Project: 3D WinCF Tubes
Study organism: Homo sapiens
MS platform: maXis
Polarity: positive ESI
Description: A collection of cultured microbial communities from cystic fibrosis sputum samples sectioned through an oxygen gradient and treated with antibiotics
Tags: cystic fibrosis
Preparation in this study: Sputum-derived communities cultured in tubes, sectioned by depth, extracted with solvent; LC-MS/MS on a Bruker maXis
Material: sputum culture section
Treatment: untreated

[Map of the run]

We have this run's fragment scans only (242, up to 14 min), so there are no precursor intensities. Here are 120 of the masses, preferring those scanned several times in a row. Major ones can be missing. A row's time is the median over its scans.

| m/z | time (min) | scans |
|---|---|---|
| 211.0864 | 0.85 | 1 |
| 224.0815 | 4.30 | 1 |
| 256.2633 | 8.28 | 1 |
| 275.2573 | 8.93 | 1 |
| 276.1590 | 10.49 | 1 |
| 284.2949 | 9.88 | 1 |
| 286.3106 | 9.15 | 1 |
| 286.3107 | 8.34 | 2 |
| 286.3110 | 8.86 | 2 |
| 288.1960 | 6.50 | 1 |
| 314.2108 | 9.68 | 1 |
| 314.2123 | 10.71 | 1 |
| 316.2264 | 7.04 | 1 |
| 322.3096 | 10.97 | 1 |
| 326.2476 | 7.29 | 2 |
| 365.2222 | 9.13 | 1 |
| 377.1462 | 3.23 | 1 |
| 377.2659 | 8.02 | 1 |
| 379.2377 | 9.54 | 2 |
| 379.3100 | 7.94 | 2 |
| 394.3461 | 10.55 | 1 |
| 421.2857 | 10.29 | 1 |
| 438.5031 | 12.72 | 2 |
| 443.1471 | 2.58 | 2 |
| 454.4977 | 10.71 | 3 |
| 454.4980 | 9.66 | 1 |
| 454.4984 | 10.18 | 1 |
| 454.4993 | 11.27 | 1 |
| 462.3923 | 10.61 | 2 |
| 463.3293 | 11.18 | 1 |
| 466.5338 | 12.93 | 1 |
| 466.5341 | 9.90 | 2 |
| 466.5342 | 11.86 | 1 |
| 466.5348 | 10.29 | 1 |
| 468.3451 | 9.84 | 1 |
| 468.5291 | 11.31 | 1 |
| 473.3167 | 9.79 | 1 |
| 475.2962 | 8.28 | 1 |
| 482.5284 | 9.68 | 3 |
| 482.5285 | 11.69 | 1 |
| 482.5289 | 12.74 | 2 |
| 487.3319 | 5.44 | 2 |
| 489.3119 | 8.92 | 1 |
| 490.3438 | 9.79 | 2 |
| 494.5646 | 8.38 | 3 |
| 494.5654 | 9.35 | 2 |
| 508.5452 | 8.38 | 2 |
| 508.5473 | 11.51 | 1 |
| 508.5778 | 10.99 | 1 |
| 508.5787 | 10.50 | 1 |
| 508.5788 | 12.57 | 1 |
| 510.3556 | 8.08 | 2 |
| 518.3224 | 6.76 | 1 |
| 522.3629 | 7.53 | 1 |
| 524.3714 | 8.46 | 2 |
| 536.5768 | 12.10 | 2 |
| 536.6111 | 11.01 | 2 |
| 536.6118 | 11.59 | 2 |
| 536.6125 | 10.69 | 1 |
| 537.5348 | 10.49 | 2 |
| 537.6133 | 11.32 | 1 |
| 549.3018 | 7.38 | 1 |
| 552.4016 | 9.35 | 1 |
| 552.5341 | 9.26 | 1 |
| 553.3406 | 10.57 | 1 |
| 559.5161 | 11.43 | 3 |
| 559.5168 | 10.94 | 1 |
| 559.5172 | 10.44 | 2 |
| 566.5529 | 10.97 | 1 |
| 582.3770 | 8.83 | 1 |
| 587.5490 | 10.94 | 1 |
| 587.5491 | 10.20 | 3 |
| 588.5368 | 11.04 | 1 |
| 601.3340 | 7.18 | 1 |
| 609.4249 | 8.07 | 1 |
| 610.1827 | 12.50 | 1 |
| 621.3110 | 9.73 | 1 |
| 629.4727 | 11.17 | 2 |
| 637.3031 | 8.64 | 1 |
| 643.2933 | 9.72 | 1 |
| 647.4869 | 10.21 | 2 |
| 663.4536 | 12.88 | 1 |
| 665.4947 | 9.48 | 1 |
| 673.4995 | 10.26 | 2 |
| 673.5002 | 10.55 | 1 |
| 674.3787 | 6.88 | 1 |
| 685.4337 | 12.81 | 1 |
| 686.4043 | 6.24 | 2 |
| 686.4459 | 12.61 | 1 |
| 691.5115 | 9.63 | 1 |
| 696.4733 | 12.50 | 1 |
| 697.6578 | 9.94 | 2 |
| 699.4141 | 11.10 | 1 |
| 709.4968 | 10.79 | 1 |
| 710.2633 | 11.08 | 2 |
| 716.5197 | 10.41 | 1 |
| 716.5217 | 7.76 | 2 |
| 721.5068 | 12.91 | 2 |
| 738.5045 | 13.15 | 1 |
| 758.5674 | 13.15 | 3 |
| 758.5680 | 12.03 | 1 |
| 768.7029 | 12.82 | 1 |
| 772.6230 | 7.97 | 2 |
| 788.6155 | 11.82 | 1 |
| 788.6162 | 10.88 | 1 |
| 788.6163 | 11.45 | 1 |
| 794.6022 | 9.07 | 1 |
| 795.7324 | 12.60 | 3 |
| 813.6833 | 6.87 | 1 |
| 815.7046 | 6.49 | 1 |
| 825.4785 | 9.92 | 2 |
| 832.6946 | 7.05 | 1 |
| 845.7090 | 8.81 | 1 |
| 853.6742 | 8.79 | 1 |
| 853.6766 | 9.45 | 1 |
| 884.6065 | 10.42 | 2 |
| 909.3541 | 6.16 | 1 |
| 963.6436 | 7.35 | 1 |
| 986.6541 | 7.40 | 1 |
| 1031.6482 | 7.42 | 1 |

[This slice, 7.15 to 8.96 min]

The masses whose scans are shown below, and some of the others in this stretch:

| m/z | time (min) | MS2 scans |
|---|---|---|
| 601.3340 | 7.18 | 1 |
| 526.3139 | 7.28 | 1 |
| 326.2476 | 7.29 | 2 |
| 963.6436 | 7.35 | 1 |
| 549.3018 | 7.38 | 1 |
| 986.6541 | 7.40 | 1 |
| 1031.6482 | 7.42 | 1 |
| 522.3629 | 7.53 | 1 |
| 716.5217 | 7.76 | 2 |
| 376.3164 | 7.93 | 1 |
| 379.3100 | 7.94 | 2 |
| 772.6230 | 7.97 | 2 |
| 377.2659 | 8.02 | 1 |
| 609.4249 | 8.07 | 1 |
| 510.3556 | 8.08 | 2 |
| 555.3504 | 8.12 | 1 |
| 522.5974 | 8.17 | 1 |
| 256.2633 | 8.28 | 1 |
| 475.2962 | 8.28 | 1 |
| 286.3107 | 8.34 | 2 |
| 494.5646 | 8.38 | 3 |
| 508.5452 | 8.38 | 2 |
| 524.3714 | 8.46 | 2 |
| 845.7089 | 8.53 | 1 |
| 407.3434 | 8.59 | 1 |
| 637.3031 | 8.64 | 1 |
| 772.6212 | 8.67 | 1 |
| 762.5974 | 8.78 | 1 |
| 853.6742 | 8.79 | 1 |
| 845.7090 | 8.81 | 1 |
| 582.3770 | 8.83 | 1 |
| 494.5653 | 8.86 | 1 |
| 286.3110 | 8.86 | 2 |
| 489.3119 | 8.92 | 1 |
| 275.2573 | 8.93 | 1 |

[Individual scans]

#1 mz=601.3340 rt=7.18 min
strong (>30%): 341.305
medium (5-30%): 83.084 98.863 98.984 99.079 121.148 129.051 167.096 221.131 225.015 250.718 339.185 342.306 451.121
A weak lead: LPI 18:0, C27H53O12P, [M+H]+.
Peak assignments:
  341.305 = C21H41O3+
  225.015 = C6H10O7P+
  99.079 = C6H11O+
  98.984 = H4O4P+
  83.084 = C6H11+

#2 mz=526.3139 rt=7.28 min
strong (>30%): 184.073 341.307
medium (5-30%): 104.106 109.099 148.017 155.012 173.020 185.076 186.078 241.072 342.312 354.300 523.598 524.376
A weak lead: LPS 18:0, C24H48NO9P, [M+H]+.
Peak assignments:
  354.300 = C21H40NO3+
  241.072 = C11H13O6+
  184.073 = C5H15NO4P+
  173.020 = C3H10O6P+
  104.106 = C5H14NO+

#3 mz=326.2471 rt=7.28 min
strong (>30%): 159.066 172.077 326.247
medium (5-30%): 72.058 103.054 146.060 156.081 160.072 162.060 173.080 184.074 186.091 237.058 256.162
Ion formula C22H32NO+; adduct and structure open.

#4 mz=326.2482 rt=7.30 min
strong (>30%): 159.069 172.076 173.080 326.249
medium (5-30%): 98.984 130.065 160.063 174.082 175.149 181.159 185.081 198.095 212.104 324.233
Ion formula probably C22H32NO+.

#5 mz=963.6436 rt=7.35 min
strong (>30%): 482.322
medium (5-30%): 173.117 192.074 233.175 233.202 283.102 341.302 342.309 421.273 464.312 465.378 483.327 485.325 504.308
Ion formula probably C46H97N2O14P2+. A better scan would help confirm this.
Peak assignments:
  341.302 = C21H41O3+
  233.175 = C12H25O4+
  173.117 = C9H17O3+

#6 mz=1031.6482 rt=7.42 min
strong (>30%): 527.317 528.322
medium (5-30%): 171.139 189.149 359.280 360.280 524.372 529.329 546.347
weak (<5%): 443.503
Ion formula probably C52H96NaO18+. Much of the strong signal is not assigned to this ion.

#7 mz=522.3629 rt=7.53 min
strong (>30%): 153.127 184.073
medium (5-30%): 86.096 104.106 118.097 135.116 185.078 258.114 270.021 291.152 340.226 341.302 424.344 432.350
Low-mass fragments fit 118.097 C4H12N3O+, 104.106 C5H14NO+, 86.096 C5H12N+. Formula: undetermined. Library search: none.

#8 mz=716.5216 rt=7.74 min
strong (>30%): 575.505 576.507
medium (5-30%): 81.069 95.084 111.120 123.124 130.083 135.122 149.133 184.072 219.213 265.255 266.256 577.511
Ion formula C39H75NO8P+; adduct and structure open. Class: Glycerophospholipids.
Peak assignments:
  575.505 = C37H67O4+
  184.072 = C5H15NO4P+
  149.133 = C11H17+
  95.084 = C7H11+
  81.069 = C6H9+

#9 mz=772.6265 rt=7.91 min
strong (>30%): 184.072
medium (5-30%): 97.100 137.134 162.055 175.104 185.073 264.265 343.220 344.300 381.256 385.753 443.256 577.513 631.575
Ion formula probably C44H87NO7P+. A better scan would help confirm this.
Peak assignments:
  631.575 = C38H80O4P+
  264.265 = C18H34N+
  184.072 = C5H15NO4P+
  162.055 = C9H8NO2+
  97.100 = C7H13+

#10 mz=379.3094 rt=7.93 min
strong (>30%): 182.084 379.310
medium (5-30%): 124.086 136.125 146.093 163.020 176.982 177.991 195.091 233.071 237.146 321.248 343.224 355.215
Ion formula probably C24H40N2Na+. A better scan would help confirm this.

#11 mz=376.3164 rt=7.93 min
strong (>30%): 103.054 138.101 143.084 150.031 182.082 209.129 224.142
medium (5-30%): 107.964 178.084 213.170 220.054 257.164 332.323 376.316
Low-mass fragments fit 103.054 C8H7+. Candidate ion formulas, none certain: C19H42N3O4+ 0.10. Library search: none.

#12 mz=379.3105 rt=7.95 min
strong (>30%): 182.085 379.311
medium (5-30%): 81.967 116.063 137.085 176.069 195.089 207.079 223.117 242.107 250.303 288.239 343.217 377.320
Ion formula probably C24H40N2Na+. A better scan would help confirm this.

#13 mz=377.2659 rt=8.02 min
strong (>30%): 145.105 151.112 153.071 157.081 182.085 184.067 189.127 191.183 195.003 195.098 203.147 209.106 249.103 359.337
Low-mass fragments fit 151.112 C10H15O+. Formula: undetermined. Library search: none.

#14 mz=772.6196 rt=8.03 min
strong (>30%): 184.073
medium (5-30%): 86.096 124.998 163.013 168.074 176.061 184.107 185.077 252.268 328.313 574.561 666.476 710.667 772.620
ether phosphatidylcholine; PC O-36:2; C44H86NO7P; [M+H]+.
Peak assignments:
  772.620 = C44H87NO7P+ precursor
  252.268 = C17H34N+
  124.998 = C2H6O4P+
  86.096 = C5H12N+

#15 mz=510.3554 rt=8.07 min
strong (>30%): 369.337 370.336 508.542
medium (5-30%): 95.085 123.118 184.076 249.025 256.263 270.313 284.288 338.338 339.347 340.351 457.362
Ion formula probably C25H53NO7P+. Class: Glycerophospholipids.
Peak assignments:
  369.337 = C23H45O3+
  338.338 = C22H44NO+
  270.313 = C18H40N+
  256.263 = C16H34NO+
  184.076 = C12H10NO+
  123.118 = C9H15+
  95.085 = C7H11+

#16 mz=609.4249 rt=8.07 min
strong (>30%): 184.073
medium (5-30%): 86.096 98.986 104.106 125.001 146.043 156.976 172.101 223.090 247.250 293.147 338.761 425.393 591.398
A weak lead: PC 22:1, C30H58NO8P, [M+NH4]+.
Peak assignments:
  184.073 = C5H15NO4P+
  146.043 = C5H8NO4+
  104.106 = C5H14NO+
  86.096 = C5H12N+

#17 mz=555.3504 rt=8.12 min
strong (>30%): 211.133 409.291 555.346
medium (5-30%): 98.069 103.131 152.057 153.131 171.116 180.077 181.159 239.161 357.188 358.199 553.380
Ion formula C28H52NaO9+; adduct and structure open. A better scan would help confirm this.

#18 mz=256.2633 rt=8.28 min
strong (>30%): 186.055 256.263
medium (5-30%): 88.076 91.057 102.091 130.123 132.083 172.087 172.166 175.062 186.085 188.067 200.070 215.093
Ion formula probably C16H34NO+. Much of the strong signal is not assigned to this ion.

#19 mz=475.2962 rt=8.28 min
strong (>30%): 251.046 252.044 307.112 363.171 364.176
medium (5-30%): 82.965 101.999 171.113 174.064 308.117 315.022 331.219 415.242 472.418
Ion formula probably C28H44O4P+.

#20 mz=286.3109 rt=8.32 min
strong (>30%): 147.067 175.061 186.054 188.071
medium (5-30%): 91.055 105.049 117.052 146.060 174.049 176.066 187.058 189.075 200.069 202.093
Formula: undetermined. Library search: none.

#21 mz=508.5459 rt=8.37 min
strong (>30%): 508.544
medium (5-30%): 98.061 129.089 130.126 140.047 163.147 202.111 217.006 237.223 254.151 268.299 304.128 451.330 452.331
Ion formula probably C34H70NO+. A better scan would help confirm this.

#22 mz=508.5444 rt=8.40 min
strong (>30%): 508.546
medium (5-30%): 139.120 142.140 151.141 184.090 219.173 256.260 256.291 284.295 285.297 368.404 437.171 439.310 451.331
Ion formula probably C34H70NO+. A better scan would help confirm this.

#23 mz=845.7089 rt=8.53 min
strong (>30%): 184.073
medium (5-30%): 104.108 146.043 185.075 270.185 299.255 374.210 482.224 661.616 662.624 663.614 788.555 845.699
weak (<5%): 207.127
Probably PC O-40:2, C48H94NO7P, as [M+NH4]+.
Peak assignments:
  845.699 = C48H98N2O7P+ precursor
  299.255 = C18H35O3+
  270.185 = C18H24NO+
  184.073 = C5H15NO4P+
  146.043 = C5H8NO4+
  104.108 = C5H14NO+

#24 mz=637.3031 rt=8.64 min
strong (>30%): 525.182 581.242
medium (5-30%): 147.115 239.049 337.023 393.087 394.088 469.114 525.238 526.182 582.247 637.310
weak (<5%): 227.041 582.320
Ion formula probably C33H51O8P2+.
Possible structures for C33H50O8P2 [M+H]+ (probability):
  CC(C)(C)c1ccc(OP2(=O)OCC3(CO2)COP(=O)(Oc2ccc(C(C)(C)C)cc2C(C)(C)C)OC3)c(C(C)(C)C)c1 (0.47)
  not listed (0.53)
Peak assignments:
  637.310 = C33H51O8P2+ precursor
  581.242 = C29H43O8P2+
  525.182 = C25H35O8P2+
  469.114 = C21H27O8P2+
  393.087 = C15H23O8P2+
  147.115 = C11H15+

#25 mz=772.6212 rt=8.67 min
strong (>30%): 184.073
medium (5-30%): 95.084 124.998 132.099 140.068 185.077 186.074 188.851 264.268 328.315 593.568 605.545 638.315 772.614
ether phosphatidylcholine; PC O-36:2; C44H86NO7P; [M+H]+. Sum composition; the individual chains are not resolved.
Peak assignments:
  772.614 = C44H87NO7P+ precursor
  593.568 = C42H73O+
  264.268 = C18H34N+
  186.074 = C8H12NO4+
  184.073 = C5H15NO4P+
  124.998 = C2H6O4P+

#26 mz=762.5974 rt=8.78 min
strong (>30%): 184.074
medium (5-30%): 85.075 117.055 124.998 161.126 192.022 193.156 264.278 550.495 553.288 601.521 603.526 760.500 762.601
Fragments are those of a phosphatidylcholine. Mass fits PC 34:0, C42H84NO8P, as [M+H]+.
Peak assignments:
  762.601 = C42H85NO8P+ precursor
  601.521 = C39H69O4+
  550.495 = C31H69NO4P+
  124.998 = C2H6O4P+
  117.055 = C5H9O3+

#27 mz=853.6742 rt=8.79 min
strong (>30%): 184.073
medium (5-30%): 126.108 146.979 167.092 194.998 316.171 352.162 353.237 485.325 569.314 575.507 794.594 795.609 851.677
Ion formula probably C49H94N2O7P+.
Peak assignments:
  316.171 = C22H22NO+
  184.073 = C5H15NO4P+

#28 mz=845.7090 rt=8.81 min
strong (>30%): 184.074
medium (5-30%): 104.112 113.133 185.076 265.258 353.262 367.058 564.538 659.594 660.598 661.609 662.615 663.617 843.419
A weak lead: PC O-40:2, C48H94NO7P, [M+NH4]+.
Peak assignments:
  662.615 = C39H85NO4P+
  113.133 = C8H17+

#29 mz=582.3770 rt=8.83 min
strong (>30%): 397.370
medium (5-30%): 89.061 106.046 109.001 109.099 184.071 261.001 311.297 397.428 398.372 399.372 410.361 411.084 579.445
A weak lead: PS O-22:0, C28H56NO9P, [M+H]+.
Peak assignments:
  410.361 = C25H48NO3+
  397.370 = C25H49O3+
  109.099 = C8H13+
  89.061 = C4H9O2+

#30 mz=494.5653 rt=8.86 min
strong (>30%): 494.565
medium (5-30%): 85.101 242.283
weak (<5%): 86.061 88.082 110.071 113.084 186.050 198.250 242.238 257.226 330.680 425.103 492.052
Ion formula probably C34H72N+.

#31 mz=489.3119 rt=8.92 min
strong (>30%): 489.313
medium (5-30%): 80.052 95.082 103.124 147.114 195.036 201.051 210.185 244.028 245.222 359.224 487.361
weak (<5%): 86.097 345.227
Low-mass fragments fit 86.097 C5H12N+. Formula: undetermined. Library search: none.

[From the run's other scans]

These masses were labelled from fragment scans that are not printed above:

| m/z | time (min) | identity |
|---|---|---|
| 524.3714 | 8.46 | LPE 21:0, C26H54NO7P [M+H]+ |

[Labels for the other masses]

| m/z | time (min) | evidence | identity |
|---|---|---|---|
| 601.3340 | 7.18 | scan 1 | tentatively LPI 18:0, C27H53O12P [M+H]+ |
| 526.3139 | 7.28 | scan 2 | tentatively LPS 18:0, C24H48NO9P [M+H]+ |
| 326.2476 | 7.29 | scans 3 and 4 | probably C22H32NO+ |
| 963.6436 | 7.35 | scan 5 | tentatively C46H97N2O14P2+ |
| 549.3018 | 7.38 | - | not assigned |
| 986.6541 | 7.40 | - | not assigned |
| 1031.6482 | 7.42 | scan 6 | tentatively C52H96NaO18+ (the spectrum may be mixed) |
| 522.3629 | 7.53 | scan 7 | not assigned |
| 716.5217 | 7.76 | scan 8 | C39H75NO8P+ |
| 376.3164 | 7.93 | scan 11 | not assigned |
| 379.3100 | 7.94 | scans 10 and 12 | tentatively C24H40N2Na+ |
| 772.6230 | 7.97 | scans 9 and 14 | PC O-36:2, C44H86NO7P [M+H]+ |
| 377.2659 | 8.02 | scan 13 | not assigned |
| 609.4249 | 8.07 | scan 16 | tentatively PC 22:1, C30H58NO8P [M+NH4]+ |
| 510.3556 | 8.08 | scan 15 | tentatively C25H53NO7P+ |
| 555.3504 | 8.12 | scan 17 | probably C28H52NaO9+ |
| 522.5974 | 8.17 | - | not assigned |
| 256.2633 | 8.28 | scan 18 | tentatively C16H34NO+ (the spectrum may be mixed) |
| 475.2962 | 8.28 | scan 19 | tentatively C28H44O4P+ |
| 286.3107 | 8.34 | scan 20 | not assigned |
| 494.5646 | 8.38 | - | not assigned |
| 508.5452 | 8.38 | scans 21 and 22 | tentatively C34H70NO+ |
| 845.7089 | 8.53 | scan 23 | likely PC O-40:2, C48H94NO7P [M+NH4]+ |
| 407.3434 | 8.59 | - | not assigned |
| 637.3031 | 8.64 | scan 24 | tentatively C33H51O8P2+ |
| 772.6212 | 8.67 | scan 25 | PC O-36:2, C44H86NO7P [M+H]+ |
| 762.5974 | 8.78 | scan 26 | PC 34:0, C42H84NO8P [M+H]+ |
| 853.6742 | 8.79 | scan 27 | tentatively C49H94N2O7P+ |
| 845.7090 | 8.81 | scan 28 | tentatively PC O-40:2, C48H94NO7P [M+NH4]+ |
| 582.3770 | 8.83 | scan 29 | tentatively PS O-22:0, C28H56NO9P [M+H]+ |
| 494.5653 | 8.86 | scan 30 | tentatively C34H72N+ |
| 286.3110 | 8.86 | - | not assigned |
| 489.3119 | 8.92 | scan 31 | not assigned |
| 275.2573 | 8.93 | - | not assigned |